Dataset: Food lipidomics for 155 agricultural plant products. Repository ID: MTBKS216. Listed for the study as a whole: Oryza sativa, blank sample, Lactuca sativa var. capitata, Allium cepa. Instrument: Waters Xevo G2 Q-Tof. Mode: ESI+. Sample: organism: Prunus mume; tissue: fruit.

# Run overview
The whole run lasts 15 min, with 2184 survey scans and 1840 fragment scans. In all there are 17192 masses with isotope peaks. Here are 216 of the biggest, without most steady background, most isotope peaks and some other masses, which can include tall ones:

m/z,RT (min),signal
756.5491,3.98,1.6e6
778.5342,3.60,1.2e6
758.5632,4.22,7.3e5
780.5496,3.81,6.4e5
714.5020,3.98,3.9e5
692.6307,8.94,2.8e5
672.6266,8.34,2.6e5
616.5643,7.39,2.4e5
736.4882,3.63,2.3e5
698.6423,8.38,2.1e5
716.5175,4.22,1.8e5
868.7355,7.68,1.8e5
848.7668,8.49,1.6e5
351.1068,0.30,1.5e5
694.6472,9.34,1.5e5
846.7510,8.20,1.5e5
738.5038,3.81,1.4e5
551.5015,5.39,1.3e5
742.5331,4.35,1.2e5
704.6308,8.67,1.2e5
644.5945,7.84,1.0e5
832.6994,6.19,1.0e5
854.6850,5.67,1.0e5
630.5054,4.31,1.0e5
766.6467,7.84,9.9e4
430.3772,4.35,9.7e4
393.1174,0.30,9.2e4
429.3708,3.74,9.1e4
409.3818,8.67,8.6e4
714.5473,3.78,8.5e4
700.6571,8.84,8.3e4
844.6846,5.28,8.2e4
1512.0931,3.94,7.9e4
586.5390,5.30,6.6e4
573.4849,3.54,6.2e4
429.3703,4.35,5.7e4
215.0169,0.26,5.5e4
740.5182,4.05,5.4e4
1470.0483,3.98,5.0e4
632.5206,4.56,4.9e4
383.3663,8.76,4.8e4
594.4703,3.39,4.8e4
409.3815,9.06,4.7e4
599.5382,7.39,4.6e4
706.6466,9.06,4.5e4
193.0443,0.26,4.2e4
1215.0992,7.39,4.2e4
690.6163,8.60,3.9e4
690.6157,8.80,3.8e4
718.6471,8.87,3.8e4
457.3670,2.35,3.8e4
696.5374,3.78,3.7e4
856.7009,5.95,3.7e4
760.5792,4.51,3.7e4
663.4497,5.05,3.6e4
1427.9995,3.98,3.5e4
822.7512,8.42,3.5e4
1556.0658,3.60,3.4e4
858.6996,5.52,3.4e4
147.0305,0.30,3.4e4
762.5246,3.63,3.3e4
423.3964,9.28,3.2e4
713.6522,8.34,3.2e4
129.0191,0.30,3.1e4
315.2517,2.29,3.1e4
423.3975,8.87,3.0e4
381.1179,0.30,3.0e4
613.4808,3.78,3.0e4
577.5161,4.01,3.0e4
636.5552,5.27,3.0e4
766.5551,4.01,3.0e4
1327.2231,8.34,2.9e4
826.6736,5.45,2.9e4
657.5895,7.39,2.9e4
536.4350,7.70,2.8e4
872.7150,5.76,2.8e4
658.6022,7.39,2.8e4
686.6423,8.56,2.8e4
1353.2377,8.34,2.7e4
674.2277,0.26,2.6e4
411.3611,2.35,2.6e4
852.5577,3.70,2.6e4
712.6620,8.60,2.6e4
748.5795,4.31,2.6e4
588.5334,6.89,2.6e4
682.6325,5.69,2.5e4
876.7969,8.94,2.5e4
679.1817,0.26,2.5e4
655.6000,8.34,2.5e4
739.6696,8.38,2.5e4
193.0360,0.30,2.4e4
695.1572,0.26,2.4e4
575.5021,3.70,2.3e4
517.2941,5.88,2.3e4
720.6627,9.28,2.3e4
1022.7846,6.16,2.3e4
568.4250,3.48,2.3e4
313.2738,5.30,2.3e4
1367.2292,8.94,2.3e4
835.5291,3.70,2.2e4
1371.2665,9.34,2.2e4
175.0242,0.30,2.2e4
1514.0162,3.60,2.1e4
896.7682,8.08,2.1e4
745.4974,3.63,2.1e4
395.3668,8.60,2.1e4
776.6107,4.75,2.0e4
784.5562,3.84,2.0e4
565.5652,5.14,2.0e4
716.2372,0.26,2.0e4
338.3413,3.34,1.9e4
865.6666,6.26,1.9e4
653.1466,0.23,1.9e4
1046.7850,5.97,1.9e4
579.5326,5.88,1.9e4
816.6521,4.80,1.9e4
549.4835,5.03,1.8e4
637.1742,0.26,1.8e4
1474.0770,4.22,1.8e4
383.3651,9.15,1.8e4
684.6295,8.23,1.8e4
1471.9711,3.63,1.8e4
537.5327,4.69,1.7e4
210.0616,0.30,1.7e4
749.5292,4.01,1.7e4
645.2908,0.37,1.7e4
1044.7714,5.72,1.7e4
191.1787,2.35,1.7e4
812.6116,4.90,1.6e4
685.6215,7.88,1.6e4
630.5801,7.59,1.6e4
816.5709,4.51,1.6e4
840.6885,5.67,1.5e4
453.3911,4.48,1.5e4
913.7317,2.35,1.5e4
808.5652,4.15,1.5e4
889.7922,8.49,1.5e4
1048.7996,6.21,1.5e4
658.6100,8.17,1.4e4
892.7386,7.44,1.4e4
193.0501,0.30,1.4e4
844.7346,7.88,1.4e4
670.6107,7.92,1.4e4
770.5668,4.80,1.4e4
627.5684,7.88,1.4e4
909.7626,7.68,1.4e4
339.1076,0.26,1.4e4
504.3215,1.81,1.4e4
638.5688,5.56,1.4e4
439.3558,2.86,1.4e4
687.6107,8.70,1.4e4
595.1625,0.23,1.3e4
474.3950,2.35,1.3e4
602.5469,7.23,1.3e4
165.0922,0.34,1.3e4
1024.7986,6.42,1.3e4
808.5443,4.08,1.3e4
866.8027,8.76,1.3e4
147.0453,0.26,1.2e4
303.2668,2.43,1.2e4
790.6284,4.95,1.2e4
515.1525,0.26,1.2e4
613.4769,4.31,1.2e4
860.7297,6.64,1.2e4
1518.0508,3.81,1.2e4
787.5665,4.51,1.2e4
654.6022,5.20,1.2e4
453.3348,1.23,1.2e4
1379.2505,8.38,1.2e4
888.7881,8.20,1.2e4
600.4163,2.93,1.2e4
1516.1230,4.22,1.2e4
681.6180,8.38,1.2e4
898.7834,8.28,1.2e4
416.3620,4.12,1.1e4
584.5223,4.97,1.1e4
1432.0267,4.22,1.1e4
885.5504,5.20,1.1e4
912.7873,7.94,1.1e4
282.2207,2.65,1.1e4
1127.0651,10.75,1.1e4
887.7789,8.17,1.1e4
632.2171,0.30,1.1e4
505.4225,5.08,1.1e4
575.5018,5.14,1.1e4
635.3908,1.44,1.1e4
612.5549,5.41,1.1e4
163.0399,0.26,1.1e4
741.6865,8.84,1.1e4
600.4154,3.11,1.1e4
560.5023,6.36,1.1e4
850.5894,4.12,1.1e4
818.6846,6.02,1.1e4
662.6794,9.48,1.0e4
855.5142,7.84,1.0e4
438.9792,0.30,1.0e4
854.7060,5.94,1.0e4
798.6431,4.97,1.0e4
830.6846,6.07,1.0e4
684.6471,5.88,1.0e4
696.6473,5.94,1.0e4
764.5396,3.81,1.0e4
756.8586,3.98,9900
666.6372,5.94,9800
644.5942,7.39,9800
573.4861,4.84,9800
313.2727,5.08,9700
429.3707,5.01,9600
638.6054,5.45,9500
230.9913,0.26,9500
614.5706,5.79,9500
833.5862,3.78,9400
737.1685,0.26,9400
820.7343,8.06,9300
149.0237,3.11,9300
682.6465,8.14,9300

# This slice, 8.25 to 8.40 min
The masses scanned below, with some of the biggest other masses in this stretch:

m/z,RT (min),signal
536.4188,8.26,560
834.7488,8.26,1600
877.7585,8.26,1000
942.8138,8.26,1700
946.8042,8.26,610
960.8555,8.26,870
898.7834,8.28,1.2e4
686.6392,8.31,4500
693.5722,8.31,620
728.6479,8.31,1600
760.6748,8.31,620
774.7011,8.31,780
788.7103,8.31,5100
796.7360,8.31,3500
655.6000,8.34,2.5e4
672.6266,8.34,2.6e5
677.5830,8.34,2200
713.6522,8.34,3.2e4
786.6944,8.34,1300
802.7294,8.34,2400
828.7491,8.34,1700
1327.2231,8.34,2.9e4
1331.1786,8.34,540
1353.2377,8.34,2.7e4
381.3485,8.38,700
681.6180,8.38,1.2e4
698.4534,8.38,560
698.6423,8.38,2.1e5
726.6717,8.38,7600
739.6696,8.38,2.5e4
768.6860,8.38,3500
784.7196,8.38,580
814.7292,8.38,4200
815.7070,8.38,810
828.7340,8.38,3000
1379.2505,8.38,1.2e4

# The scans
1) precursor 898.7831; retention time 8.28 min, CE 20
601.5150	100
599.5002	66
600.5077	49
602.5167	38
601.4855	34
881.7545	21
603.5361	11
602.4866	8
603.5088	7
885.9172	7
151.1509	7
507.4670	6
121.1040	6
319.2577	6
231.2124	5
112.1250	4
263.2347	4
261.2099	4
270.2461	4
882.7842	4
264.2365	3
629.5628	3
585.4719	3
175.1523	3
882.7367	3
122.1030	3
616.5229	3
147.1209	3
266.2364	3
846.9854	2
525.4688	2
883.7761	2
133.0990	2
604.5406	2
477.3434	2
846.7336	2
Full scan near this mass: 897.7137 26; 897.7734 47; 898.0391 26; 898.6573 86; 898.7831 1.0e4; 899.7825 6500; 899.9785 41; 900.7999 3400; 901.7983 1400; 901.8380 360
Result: The ion is C57H104NO6+. A better scan would help confirm this.

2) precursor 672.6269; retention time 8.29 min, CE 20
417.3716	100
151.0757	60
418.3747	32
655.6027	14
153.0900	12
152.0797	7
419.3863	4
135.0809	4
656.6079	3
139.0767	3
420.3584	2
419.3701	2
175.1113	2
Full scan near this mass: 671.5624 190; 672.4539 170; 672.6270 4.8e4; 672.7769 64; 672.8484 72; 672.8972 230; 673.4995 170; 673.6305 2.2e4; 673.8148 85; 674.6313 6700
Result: [M+NH4]+ of C44H78O3; a weak lead is CCCCCCCCCCCCCCCC(=O)Oc1cc2c(c(C)c1C)OC(C)(CCCC(C)CCCC(C)CCCC(C)C)CC2 or something close to it.
Ranked candidates for C44H78O3 [M+NH4]+: CCCCCCCCCCCCCCCC(=O)Oc1cc2c(c(C)c1C)OC(C)(CCCC(C)CCCC(C)CCCC(C)C)CC2 0.22; CCCCCCCCCCCCCCCC(=O)Oc1cc2c(c(C)c1C)OC(C)C(CCCC(C)CCCC(C)CCCC(C)C)C2 0.07; CCCCCCCCCCCCCCCCC1(C)CCc2cc(OC(=O)CCCCCCCCCCCCCCC)c(C)c(C)c2O1 (in silico) 0.05; CCCCCCCCCCCCCCCC(=O)Oc1cc(C)c2c(c1C)CCC(C)(CCCC(C)CCCC(C)CCCC(C)C)O2 (in silico) 0.03; other 0.63
Peak assignments: 655.6027: C44H79O3+ (loss of NH3); 419.3863: C28H51O2+; 417.3716: C28H49O2+; 153.0900: C9H13O2+; 151.0757: C9H11O2+

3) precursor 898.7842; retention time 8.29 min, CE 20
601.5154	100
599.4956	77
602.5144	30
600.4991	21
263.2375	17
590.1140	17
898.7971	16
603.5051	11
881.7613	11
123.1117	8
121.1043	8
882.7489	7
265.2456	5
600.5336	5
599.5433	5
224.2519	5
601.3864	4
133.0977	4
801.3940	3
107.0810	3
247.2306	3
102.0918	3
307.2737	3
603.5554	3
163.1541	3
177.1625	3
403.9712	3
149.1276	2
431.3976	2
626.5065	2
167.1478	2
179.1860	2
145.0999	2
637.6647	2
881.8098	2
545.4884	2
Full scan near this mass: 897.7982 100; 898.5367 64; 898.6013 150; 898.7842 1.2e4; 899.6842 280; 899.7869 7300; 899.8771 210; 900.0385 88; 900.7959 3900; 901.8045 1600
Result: The ion is C57H104NO6+. A better scan would help confirm this.

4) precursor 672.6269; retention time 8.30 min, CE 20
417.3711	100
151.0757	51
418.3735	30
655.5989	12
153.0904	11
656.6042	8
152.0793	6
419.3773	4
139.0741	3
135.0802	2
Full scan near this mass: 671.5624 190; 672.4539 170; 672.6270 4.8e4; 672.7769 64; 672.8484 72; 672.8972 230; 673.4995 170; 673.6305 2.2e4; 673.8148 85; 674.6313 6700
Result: [M+NH4]+ of C44H78O3; a weak lead is CCCCCCCCCCCCCCCC(=O)Oc1cc2c(c(C)c1C)OC(C)(CCCC(C)CCCC(C)CCCC(C)C)CC2 or something close to it.
Ranked candidates for C44H78O3 [M+NH4]+: CCCCCCCCCCCCCCCC(=O)Oc1cc2c(c(C)c1C)OC(C)(CCCC(C)CCCC(C)CCCC(C)C)CC2 0.22; CCCCCCCCCCCCCCCC(=O)Oc1cc2c(c(C)c1C)OC(C)C(CCCC(C)CCCC(C)CCCC(C)C)C2 0.07; CCCCCCCCCCCCCCCCC1(C)CCc2cc(OC(=O)CCCCCCCCCCCCCCC)c(C)c(C)c2O1 (in silico) 0.05; CCCCCCCCCCCCCCCC(=O)Oc1cc(C)c2c(c1C)CCC(C)(CCCC(C)CCCC(C)CCCC(C)C)O2 (in silico) 0.03; other 0.63
Peak assignments: 417.3711: C28H49O2+; 153.0904: C9H13O2+; 151.0757: C9H11O2+

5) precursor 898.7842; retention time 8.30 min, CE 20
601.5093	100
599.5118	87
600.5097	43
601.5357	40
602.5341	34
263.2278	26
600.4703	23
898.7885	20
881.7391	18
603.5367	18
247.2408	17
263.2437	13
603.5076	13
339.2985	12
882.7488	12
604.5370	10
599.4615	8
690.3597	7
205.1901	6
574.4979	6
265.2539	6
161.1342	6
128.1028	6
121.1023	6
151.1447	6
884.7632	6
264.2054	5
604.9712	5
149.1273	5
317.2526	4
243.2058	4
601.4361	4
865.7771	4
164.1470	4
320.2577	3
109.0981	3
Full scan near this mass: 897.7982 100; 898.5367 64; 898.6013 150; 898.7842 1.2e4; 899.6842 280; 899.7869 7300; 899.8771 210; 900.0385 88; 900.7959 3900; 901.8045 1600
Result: The ion is C57H104NO6+. A better scan would help confirm this.
Peak assignments: 898.7885: C57H104NO6+ precursor; 603.5367: C39H71O4+; 602.5341: C35H72NO6+; 601.5093: C38H67NO4+•; 600.5097: C39H68O4+•; 265.2539: C18H33O+; 247.2408: C18H31+

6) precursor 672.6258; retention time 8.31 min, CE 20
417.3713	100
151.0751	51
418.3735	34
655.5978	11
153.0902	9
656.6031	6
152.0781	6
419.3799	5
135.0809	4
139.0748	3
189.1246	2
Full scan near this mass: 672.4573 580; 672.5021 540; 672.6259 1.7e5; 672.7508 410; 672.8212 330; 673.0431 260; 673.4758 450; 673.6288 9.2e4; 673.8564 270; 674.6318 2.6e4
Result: [M+NH4]+ of C44H78O3; a weak lead is CCCCCCCCCCCCCCCC(=O)Oc1cc2c(c(C)c1C)OC(C)(CCCC(C)CCCC(C)CCCC(C)C)CC2 or something close to it.
Ranked candidates for C44H78O3 [M+NH4]+: CCCCCCCCCCCCCCCC(=O)Oc1cc2c(c(C)c1C)OC(C)(CCCC(C)CCCC(C)CCCC(C)C)CC2 0.22; CCCCCCCCCCCCCCCC(=O)Oc1cc2c(c(C)c1C)OC(C)C(CCCC(C)CCCC(C)CCCC(C)C)C2 0.07; CCCCCCCCCCCCCCCCC1(C)CCc2cc(OC(=O)CCCCCCCCCCCCCCC)c(C)c(C)c2O1 (in silico) 0.05; CCCCCCCCCCCCCCCC(=O)Oc1cc(C)c2c(c1C)CCC(C)(CCCC(C)CCCC(C)CCCC(C)C)O2 (in silico) 0.03; other 0.63
Peak assignments: 417.3713: C28H49O2+; 153.0902: C9H13O2+; 151.0751: C9H11O2+

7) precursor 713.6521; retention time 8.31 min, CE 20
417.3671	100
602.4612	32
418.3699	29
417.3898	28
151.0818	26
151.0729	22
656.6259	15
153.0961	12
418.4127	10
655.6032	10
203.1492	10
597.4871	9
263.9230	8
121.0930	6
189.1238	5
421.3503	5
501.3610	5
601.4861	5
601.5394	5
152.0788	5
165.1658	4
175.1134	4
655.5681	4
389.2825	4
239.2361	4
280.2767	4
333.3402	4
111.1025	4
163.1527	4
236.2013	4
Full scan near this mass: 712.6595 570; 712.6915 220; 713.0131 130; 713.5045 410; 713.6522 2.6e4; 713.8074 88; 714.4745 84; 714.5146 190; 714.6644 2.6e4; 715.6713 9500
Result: The ion is C46H85N2O3+. Another ion of the same compound would help confirm this. Some main peaks are unassigned, so the spectrum may be mixed.

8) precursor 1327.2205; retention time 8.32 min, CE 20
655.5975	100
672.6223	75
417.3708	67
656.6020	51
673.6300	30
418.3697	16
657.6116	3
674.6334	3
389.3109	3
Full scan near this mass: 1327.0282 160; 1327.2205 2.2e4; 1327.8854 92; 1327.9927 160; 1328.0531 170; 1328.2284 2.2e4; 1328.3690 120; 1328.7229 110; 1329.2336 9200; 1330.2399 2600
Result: Elutes with scan 2, and together they fit one molecule, C44H78O3, as [M+NH4]+ there and [2M+NH4]+ here. The ion is then C88H160NO6+.

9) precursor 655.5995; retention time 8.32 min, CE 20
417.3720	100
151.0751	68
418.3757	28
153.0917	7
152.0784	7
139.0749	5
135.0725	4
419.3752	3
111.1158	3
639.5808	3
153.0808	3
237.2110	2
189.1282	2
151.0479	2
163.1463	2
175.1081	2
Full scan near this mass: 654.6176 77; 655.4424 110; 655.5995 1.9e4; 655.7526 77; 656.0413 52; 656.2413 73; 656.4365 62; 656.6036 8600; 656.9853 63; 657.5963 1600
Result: Elutes with scan 2, and together they fit one molecule, C44H78O3, as [M+NH4]+ there and [M+H]+ here. That would make the ion C44H79O3+.
Peak assignments: 417.3720: C28H49O2+; 153.0917: C9H13O2+; 151.0751: C9H11O2+; 139.0749: C8H11O2+

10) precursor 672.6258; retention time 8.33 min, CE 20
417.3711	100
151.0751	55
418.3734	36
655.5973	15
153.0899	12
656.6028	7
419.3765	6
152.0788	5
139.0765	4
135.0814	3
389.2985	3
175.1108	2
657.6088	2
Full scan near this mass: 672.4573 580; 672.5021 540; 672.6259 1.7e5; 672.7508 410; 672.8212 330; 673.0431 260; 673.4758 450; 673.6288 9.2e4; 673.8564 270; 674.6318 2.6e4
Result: C44H82NO3+; most likely C44H78O3 as [M+NH4]+. No structure assigned. A better scan would help confirm this.
Ranked candidates for C44H78O3 [M+NH4]+: CCCCCCCCCCCCCCCC(=O)Oc1cc2c(c(C)c1C)OC(C)(CCCC(C)CCCC(C)CCCC(C)C)CC2 0.13; CCCCCCCCCCCCCCCC(=O)Oc1cc2c(c(C)c1C)OC(C)C(CCCC(C)CCCC(C)CCCC(C)C)C2 0.12; other 0.75
Peak assignments: 417.3711: C28H49O2+; 151.0751: C9H11O2+

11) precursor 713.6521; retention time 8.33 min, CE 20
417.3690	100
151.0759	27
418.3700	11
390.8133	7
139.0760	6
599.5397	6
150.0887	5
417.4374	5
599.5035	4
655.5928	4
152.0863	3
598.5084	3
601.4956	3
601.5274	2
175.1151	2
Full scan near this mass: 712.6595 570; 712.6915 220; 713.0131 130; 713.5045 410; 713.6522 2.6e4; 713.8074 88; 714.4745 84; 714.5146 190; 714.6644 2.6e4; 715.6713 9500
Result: The ion is C46H85N2O3+. Another ion of the same compound would help confirm this.

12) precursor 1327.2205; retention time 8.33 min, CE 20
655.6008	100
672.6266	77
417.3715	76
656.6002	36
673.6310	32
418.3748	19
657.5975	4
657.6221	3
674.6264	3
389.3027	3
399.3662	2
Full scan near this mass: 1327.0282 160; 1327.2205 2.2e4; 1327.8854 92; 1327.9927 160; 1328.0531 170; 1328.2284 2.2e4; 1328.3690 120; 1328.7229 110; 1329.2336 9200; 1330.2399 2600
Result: Elutes with scan 2, and the two masses fit one molecule, C44H78O3, as [M+NH4]+ there and [2M+NH4]+ here. So this ion is probably C88H160NO6+.

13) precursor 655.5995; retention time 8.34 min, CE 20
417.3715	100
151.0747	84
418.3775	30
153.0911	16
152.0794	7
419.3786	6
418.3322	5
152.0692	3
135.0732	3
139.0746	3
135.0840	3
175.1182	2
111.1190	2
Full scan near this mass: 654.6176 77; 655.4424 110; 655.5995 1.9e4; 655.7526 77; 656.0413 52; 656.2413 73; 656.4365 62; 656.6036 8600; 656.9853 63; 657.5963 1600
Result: Elutes with scan 2, and together they fit one molecule, C44H78O3, as [M+NH4]+ there and [M+H]+ here. [M+H]+ of C44H78O3; a weak lead is CCCCCCCCCCCCCCCC(=O)Oc1cc2c(c(C)c1C)OC(C)(CCCC(C)CCCC(C)CCCC(C)C)CC2 or something close to it.
Ranked candidates for C44H78O3 [M+H]+: CCCCCCCCCCCCCCCC(=O)Oc1cc2c(c(C)c1C)OC(C)(CCCC(C)CCCC(C)CCCC(C)C)CC2 0.28; CCCCCCCCCCCCCCCC(=O)Oc1cc2c(c(C)c1C)OC(C)C(CCCC(C)CCCC(C)CCCC(C)C)C2 0.18; CCCCCCCCCCCCCCCCC1(C)CCc2cc(OC(=O)CCCCCCCCCCCCCCC)c(C)c(C)c2O1 (in silico) 0.04; CCCCCCCCCCCCCCCC(=O)Oc1cc(C)c2c(c1C)CCC(C)(CCCC(C)CCCC(C)CCCC(C)C)O2 (in silico) 0.03; other 0.47
Peak assignments: 417.3715: C28H49O2+; 153.0911: C9H13O2+; 151.0747: C9H11O2+

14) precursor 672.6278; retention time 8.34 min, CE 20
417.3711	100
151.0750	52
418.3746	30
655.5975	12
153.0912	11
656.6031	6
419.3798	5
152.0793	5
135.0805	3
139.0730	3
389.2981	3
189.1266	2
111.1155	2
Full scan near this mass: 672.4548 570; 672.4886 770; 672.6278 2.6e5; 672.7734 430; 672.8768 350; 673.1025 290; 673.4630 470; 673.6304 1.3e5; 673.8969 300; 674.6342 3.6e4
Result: C44H82NO3+; most likely C44H78O3 as [M+NH4]+. No structure assigned. A better scan would help confirm this.
Ranked candidates for C44H78O3 [M+NH4]+: CCCCCCCCCCCCCCCC(=O)Oc1cc2c(c(C)c1C)OC(C)(CCCC(C)CCCC(C)CCCC(C)C)CC2 0.13; CCCCCCCCCCCCCCCC(=O)Oc1cc2c(c(C)c1C)OC(C)C(CCCC(C)CCCC(C)CCCC(C)C)C2 0.12; other 0.75
Peak assignments: 417.3711: C28H49O2+; 153.0912: C9H13O2+; 151.0750: C9H11O2+

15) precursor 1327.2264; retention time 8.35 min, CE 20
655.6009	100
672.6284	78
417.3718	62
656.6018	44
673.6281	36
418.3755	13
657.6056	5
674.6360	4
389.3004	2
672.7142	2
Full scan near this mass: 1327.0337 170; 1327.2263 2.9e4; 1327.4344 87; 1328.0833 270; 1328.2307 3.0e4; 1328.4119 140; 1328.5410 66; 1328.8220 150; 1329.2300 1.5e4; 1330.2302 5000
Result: Elutes with scan 2, and the two masses fit one molecule, C44H78O3, as [M+NH4]+ there and [2M+NH4]+ here. So this ion is probably C88H160NO6+.

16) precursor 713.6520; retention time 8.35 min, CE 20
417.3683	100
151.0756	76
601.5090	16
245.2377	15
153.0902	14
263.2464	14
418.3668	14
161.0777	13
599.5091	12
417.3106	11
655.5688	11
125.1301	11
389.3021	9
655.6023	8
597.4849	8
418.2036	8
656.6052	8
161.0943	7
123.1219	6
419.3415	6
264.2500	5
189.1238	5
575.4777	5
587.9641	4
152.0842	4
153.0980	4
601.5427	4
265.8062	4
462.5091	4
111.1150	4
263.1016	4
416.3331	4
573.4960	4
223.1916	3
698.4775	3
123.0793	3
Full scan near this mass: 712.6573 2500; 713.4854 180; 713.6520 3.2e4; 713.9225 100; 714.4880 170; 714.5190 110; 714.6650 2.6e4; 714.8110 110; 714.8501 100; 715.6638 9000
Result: The ion is C46H85N2O3+. Another ion of the same compound would help confirm this. Some main peaks are unassigned, so the spectrum may be mixed.

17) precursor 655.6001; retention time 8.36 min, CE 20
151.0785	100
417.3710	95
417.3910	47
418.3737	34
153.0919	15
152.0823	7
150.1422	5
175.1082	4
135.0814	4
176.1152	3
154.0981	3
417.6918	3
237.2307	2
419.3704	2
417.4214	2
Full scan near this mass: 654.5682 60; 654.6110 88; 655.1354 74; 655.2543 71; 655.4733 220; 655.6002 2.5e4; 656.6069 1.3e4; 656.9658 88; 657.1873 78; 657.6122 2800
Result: Appears at about the same time as scan 2, and together they fit one molecule, C44H78O3, as [M+NH4]+ there and [M+H]+ here. That would make the ion C44H79O3+.

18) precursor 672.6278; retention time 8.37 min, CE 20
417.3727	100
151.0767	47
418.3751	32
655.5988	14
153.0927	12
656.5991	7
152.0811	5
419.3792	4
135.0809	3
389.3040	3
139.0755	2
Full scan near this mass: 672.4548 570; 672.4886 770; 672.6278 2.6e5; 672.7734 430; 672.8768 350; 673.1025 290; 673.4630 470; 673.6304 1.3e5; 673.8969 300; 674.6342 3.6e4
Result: The ion is C44H82NO3+. A better scan would help confirm this.

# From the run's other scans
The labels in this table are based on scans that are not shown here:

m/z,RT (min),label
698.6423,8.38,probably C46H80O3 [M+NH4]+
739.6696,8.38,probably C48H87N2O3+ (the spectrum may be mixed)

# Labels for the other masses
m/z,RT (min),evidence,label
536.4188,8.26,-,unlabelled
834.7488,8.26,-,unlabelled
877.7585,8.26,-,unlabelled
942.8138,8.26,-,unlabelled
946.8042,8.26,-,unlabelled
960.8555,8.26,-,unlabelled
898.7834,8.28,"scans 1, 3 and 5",probably C57H104NO6+
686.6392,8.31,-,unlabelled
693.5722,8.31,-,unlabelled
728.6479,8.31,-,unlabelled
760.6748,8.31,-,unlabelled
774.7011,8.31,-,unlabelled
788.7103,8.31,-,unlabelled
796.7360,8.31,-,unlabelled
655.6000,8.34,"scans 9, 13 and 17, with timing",probably [M+H]+ of the molecule that gives 672.6266 (C44H78O3)
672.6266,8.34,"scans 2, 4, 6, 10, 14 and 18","tentatively CCCCCCCCCCCCCCCC(=O)Oc1cc2c(c(C)c1C)OC(C)(CCCC(C)CCCC(C)CCCC(C)C)CC2 or an isomer, C44H78O3 [M+NH4]+"
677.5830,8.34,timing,probably [M+Na]+ of the molecule that gives 672.6266 (C44H78O3)
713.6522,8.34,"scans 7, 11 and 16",probably C46H85N2O3+ (the spectrum may be mixed)
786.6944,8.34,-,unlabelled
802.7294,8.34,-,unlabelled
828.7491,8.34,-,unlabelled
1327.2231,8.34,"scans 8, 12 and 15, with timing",probably [2M+NH4]+ of the molecule that gives 672.6266 (C44H78O3)
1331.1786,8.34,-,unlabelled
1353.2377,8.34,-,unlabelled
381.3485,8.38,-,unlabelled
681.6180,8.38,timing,probably [M+H]+ of the molecule that gives 698.6423 (C46H80O3)
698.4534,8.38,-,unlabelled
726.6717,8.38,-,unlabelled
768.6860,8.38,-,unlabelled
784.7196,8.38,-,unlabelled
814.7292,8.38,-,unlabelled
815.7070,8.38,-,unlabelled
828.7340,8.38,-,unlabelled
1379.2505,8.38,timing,probably [2M+NH4]+ of the molecule that gives 698.6423 (C46H80O3)

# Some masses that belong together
- At 8.34 min, 4 masses probably come from one molecule, tentatively CCCCCCCCCCCCCCCC(=O)Oc1cc2c(c(C)c1C)OC(C)(CCCC(C)CCCC(C)CCCC(C)C)CC2 or an isomer (C44H78O3): 672.6266 [M+NH4]+, 655.6000 [M+H]+, 677.5830 [M+Na]+ and 1327.2231 [2M+NH4]+.
- At 8.38 min, 3 masses probably come from one molecule, C46H80O3: 698.6423 [M+NH4]+, 681.6180 [M+H]+ and 1379.2505 [2M+NH4]+.